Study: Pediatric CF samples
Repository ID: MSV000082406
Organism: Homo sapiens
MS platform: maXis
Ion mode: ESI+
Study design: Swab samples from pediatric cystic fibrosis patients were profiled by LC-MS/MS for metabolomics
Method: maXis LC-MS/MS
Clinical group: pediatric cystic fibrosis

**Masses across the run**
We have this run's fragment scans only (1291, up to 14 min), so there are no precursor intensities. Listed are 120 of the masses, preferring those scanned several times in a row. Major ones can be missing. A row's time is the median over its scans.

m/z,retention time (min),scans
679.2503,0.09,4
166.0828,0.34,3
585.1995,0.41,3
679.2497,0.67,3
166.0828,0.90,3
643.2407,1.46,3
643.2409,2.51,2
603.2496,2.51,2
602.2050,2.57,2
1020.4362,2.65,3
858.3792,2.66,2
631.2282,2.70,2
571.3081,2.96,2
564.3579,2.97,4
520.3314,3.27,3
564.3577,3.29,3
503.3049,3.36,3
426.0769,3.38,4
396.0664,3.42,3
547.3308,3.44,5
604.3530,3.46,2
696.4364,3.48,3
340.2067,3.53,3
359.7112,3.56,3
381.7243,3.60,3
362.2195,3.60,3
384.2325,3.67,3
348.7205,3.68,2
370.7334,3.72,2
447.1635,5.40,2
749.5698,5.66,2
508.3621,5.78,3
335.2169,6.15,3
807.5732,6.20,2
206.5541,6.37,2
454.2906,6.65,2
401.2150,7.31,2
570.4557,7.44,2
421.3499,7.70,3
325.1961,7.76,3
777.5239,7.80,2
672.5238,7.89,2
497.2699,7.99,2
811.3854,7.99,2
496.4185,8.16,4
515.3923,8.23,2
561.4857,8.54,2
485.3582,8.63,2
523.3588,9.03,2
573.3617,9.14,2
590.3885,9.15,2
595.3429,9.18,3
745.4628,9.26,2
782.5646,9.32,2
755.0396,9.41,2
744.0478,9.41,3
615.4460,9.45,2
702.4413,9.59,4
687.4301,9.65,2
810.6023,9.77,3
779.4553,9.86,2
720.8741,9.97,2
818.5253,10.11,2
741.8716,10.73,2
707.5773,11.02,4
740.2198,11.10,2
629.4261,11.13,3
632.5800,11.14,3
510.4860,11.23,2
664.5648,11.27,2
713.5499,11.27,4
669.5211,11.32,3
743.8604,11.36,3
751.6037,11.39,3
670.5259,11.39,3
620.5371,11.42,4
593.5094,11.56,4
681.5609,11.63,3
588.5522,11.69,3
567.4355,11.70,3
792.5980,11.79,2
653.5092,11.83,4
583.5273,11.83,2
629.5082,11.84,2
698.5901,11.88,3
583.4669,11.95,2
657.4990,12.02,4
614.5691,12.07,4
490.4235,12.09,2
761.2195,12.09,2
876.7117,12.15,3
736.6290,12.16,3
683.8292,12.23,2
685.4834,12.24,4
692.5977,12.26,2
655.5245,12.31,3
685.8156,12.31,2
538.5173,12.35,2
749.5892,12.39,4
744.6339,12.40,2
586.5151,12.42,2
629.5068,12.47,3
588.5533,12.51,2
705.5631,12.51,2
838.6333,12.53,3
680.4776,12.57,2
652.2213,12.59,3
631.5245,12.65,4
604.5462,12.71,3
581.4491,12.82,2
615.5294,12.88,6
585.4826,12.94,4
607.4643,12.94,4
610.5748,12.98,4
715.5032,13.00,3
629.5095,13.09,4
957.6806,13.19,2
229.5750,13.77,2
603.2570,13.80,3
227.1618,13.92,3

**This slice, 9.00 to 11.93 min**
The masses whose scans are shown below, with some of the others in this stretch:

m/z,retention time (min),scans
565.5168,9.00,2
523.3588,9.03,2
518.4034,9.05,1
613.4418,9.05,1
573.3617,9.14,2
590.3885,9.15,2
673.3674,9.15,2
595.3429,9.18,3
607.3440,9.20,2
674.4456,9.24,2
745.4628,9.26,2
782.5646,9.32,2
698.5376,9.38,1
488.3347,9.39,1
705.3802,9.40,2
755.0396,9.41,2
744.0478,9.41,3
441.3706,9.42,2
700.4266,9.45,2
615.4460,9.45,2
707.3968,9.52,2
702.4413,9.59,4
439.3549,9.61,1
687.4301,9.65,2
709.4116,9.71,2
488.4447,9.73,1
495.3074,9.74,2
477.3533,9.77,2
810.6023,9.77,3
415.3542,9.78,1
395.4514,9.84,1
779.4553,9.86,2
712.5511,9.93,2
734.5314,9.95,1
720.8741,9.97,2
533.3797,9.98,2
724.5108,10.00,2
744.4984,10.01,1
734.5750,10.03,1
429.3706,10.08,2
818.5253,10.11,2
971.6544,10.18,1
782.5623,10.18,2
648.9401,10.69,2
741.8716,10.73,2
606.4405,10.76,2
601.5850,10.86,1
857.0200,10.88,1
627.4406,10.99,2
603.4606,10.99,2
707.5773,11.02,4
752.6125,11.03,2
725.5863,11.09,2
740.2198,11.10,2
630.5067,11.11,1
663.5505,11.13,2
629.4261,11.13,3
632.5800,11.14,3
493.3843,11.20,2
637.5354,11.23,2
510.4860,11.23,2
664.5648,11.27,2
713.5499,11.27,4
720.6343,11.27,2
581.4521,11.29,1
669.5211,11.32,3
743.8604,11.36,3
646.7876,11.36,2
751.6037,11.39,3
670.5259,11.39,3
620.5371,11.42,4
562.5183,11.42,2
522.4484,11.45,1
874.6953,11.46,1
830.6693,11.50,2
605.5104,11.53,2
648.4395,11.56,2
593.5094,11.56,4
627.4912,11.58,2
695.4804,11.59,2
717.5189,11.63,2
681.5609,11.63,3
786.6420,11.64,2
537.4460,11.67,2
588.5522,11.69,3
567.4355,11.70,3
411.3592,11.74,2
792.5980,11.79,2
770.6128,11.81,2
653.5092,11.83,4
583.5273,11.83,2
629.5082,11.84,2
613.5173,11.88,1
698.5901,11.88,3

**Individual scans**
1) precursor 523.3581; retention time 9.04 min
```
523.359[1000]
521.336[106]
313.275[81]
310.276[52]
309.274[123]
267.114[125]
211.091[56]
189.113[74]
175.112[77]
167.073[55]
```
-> Ion formula probably C28H52NaO7+. A better scan would help confirm this.

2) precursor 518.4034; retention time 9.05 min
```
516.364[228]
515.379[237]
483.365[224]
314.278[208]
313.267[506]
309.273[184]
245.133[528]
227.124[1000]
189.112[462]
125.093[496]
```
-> Ion formula probably C28H56NO7+. Much of the strong signal is not assigned to this ion.

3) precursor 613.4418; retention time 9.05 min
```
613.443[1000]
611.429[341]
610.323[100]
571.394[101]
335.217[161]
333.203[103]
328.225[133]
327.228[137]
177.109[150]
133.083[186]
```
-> Precursor loses C3H6 to 571.394. No formula scored well. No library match.

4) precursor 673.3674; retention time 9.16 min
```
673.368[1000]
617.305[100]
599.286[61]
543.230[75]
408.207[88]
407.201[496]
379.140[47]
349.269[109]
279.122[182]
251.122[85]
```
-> Precursor loses C4H8 to 617.305. Formula candidates: C36H53N2O10+, score 0.10. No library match.

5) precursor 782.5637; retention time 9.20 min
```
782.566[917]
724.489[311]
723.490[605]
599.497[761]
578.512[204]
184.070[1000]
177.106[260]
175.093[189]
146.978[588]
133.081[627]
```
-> Ion formula probably C42H82NNaO8P+. (p = 0.86).
Peak formulas, by exact mass:
  m/z 599.497 C37H68NaO4+
  m/z 723.490 C39H73NaO8P+
  m/z 724.489 C38H72NNaO8P+
  m/z 782.566 precursor

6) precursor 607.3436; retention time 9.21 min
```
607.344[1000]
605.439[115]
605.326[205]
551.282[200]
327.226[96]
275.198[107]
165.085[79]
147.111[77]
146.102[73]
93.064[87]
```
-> Precursor loses C4H8 to 551.282. No formula scored well. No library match.

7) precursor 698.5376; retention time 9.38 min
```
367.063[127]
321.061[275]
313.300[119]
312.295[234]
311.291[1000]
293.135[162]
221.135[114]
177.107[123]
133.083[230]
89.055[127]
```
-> Ion formula probably C36H76NO11+. A better scan would help confirm this. Much of the strong signal is not assigned to this ion.

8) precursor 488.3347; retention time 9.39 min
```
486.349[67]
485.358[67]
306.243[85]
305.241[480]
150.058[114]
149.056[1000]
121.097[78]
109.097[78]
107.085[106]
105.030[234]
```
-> Low-mass fragments fit 121.097 C4H13N2O2+, 107.085 C8H11+. No formula scored well. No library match.

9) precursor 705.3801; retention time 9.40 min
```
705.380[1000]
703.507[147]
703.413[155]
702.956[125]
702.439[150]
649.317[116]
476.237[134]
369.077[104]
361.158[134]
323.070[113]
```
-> Ion formula probably C36H58NaO12+. A better scan would help confirm this.

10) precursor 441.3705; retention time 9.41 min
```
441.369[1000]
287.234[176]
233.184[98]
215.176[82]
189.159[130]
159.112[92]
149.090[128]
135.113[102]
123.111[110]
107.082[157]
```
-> Composition C30H49O2+; not identified further.

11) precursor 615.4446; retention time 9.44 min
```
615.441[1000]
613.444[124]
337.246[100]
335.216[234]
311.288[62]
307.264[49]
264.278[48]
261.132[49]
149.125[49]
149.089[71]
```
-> Ion formula probably C32H64NaO9+. This ion alone may not settle the call.

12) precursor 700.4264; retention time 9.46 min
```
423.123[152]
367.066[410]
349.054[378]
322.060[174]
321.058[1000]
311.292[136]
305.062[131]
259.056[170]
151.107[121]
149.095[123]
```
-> Ion formula probably C36H62NO12+. A better scan would help confirm this. (p = 0.73).
Peak formulas, by exact mass:
  m/z 149.095 C10H13O+
  m/z 311.292 C20H39O2+
  m/z 321.058 C15H13O8+
  m/z 349.054 C16H13O9+
  m/z 367.066 C16H15O10+

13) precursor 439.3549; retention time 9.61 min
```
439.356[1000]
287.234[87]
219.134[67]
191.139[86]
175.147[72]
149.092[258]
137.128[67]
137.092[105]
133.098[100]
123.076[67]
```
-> Composition C30H47O2+; not identified further.

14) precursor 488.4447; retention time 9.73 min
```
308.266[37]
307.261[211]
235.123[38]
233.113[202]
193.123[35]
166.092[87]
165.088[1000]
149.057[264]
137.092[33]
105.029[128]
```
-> Ion formula probably C32H58NO2+. Much of the strong signal is not assigned to this ion.

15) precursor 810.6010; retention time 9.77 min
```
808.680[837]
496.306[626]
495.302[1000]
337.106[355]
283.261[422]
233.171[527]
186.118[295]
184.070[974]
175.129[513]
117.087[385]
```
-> Ion formula probably C46H85NO8P+. A better scan would help confirm this.

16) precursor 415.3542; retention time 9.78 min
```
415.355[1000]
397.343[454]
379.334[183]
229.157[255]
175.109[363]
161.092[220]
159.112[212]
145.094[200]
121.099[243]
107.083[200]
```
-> Ion formula probably C28H47O2+. Much of the strong signal is not assigned to this ion.

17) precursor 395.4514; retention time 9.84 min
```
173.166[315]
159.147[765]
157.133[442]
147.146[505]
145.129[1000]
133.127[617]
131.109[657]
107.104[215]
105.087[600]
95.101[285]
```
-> Low-mass fragments fit 157.133 C8H17N2O+. No formula scored well. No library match.

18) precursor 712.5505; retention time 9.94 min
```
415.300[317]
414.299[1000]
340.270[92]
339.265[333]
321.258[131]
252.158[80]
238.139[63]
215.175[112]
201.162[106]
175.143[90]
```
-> Ion formula probably C44H74NO6+. A better scan would help confirm this. (p = 0.78).
Peak formulas, by exact mass:
  m/z 252.158 C14H22NO3+
  m/z 321.258 C24H33+
  m/z 414.299 C26H40NO3+

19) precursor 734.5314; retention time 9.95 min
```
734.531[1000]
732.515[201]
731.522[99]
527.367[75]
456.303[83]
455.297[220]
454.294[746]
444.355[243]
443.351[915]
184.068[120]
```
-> Ion formula probably C44H73NNaO6+. This ion alone may not settle the call. (p = 0.76).
Peak formulas, by exact mass:
  m/z 527.367 C31H52NaO5+
  m/z 734.531 precursor

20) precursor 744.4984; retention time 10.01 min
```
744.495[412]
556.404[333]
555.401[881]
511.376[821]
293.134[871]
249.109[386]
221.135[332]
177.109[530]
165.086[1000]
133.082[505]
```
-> No formula scored well. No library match.

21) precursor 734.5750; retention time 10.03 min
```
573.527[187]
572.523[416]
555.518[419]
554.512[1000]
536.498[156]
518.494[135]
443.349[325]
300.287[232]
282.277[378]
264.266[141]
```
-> Likely formula C40H79NO10 ([M+H]+, ion C40H80NO10+). (p = 0.98).
Peak formulas, by exact mass:
  m/z 264.266 C18H34N+
  m/z 554.512 C34H68NO4+
  m/z 572.523 C34H70NO5+

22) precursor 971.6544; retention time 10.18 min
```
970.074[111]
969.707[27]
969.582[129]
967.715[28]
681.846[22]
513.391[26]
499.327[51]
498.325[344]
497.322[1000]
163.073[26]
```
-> Tentatively 2-[2-[(Z)-octadec-9-enoyl]oxyethoxy]ethyl benzoate, CCCCCCCCC=CCCCCCCCC(=O)OCCOCCOC(=O)c1ccccc1 or a related isomer (C29H46O5, [2M+Na]+). This ion alone may not settle the call. (p = 0.54).
Peak formulas, by exact mass:
  m/z 497.322 C29H46NaO5+

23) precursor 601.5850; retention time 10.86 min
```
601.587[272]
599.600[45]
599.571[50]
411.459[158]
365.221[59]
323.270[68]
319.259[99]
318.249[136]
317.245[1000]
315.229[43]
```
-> Formula candidates: C36H77N2O4+, score 0.16. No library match.

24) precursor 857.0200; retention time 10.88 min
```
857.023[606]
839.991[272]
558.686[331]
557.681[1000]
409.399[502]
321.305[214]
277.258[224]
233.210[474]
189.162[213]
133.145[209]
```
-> Precursor loses NH3 to 839.991. Low-mass fragments fit 133.145 C5H17N4+. No formula scored well. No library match.

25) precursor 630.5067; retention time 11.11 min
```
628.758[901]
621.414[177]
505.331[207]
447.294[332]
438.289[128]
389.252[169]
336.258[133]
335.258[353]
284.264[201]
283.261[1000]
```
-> Ion formula probably C39H68NO5+.

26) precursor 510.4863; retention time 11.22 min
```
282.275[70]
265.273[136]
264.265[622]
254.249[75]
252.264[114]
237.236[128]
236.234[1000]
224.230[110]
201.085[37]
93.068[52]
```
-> Composition C32H64NO3+; not identified further. A better scan would help confirm this. Much of the strong signal is not assigned to this ion.

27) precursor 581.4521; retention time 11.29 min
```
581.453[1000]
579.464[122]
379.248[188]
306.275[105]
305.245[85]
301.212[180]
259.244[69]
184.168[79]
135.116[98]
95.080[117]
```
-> Low-mass fragments fit 135.116 C10H15+. No formula scored well. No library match.

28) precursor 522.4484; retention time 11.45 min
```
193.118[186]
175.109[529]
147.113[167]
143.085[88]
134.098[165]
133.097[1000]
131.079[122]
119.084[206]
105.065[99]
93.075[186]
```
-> Ion formula probably C32H60NO4+. A better scan would help confirm this. Much of the strong signal is not assigned to this ion.

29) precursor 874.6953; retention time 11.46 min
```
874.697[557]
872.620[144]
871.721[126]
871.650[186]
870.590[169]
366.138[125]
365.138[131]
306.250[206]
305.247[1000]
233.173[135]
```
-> No formula scored well. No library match.

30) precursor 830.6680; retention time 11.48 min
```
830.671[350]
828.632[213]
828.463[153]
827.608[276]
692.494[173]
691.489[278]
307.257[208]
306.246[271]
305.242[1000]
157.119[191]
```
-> No formula scored well. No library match.

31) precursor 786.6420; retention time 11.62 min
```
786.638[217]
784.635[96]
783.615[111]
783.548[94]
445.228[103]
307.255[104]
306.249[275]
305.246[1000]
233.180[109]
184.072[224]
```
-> No formula scored well. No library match.

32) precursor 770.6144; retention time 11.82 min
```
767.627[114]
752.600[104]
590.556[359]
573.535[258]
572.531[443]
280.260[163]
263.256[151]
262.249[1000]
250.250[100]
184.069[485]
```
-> Composition C44H84NO9+; not identified further. A better scan would help confirm this. Much of the strong signal is not assigned to this ion.

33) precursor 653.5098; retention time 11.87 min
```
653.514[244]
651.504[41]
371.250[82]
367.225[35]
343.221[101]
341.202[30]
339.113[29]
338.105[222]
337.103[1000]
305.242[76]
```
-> Ion formula probably C37H74KO6+. This ion alone may not settle the call.

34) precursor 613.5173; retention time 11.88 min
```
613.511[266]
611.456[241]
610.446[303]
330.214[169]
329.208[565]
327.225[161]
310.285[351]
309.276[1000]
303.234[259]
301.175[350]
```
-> Likely formula C38H70O4 ([M+Na]+, ion C38H70NaO4+). A better scan would help confirm this. (p = 0.81).
Peak formulas, by exact mass:
  m/z 301.175 C17H26NaO3+
  m/z 309.276 C18H38NaO2+
  m/z 613.511 precursor
Ranked candidates for C38H70O4 [M+Na]+:
  0.39 Polyoxyethylene dioleate, CCCCCCCCC=CCCCCCCCC(=O)OCCOC(=O)CCCCCCCC=CCCCCCCCC
  0.09 Coixenolide, CCCCCCC=CCCCCCCCCCC(=O)OC(C)C(C)OC(=O)CCCCCCCC=CCCCCCC
  0.05 20-[(9Z,12Z)-octadeca-9,12-dienoyl]oxyicosanoic acid, CCCCCC=CCC=CCCCCCCCC(=O)OCCCCCCCCCCCCCCCCCCCC(=O)O
  0.47 none of these

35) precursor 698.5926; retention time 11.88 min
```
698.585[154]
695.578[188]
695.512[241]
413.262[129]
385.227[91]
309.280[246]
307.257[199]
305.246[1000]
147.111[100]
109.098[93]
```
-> No formula scored well. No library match.

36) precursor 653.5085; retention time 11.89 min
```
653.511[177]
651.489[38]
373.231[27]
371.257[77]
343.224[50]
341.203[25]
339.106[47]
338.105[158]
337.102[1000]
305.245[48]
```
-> Ion formula probably C37H74KO6+. This ion alone may not settle the call.

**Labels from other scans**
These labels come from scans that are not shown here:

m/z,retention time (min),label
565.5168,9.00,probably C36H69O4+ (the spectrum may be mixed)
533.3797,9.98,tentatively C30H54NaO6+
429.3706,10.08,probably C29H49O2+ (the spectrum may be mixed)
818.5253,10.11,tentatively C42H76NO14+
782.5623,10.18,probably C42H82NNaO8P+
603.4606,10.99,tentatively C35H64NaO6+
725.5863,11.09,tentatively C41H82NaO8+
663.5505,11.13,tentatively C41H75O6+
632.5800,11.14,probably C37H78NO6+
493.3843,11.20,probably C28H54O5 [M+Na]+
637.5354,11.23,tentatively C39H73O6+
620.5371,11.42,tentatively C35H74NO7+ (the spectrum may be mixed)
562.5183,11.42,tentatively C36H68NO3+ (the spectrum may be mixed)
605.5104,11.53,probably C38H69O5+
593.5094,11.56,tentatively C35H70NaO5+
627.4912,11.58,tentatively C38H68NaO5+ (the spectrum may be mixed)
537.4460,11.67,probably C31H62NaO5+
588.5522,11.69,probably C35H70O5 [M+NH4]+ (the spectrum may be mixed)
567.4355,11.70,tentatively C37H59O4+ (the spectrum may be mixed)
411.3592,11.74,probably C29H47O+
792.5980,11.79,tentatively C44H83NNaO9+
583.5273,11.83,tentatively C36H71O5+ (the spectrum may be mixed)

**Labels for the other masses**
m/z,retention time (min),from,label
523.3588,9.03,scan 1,tentatively C28H52NaO7+
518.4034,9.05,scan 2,tentatively C28H56NO7+ (the spectrum may be mixed)
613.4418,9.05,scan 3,no label
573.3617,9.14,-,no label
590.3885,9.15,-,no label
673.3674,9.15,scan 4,no label
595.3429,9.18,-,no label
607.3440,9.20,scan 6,no label
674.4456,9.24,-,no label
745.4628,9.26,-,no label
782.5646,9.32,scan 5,tentatively C42H82NNaO8P+
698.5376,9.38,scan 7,tentatively C36H76NO11+ (the spectrum may be mixed)
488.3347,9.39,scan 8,no label
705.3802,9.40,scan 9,tentatively C36H58NaO12+
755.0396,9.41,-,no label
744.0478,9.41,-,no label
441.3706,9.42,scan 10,probably C30H49O2+
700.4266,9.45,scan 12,tentatively C36H62NO12+
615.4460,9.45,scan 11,tentatively C32H64NaO9+
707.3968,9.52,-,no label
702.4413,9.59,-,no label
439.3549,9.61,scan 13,probably C30H47O2+
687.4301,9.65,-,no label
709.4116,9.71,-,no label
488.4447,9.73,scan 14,tentatively C32H58NO2+ (the spectrum may be mixed)
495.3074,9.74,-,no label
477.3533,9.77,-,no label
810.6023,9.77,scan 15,tentatively C46H85NO8P+
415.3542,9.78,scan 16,tentatively C28H47O2+ (the spectrum may be mixed)
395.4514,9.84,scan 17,no label
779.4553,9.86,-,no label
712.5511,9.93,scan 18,tentatively C44H74NO6+
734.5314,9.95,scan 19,tentatively C44H73NNaO6+
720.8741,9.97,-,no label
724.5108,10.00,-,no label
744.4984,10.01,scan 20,no label
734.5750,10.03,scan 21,probably C40H79NO10 [M+H]+
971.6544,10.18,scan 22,"tentatively 2-[2-[(Z)-octadec-9-enoyl]oxyethoxy]ethyl benzoate or an isomer, C29H46O5 [2M+Na]+, usually a lab contaminant"
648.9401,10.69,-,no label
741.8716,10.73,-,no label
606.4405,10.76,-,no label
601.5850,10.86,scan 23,no label
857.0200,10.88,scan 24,no label
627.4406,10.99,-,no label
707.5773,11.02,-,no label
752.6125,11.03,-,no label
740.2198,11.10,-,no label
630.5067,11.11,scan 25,tentatively C39H68NO5+
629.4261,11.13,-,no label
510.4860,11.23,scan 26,probably C32H64NO3+ (the spectrum may be mixed)
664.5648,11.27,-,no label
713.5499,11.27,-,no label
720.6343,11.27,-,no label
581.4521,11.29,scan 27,no label
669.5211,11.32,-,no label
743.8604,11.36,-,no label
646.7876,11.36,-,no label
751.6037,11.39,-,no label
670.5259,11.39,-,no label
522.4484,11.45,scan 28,tentatively C32H60NO4+ (the spectrum may be mixed)
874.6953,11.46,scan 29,no label
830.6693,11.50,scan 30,no label
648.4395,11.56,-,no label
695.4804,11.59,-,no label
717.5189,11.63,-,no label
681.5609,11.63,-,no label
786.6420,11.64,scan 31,no label
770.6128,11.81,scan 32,probably C44H84NO9+ (the spectrum may be mixed)
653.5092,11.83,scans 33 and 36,tentatively C37H74KO6+
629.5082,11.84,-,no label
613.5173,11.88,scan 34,probably C38H70O4 [M+Na]+
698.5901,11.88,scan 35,no label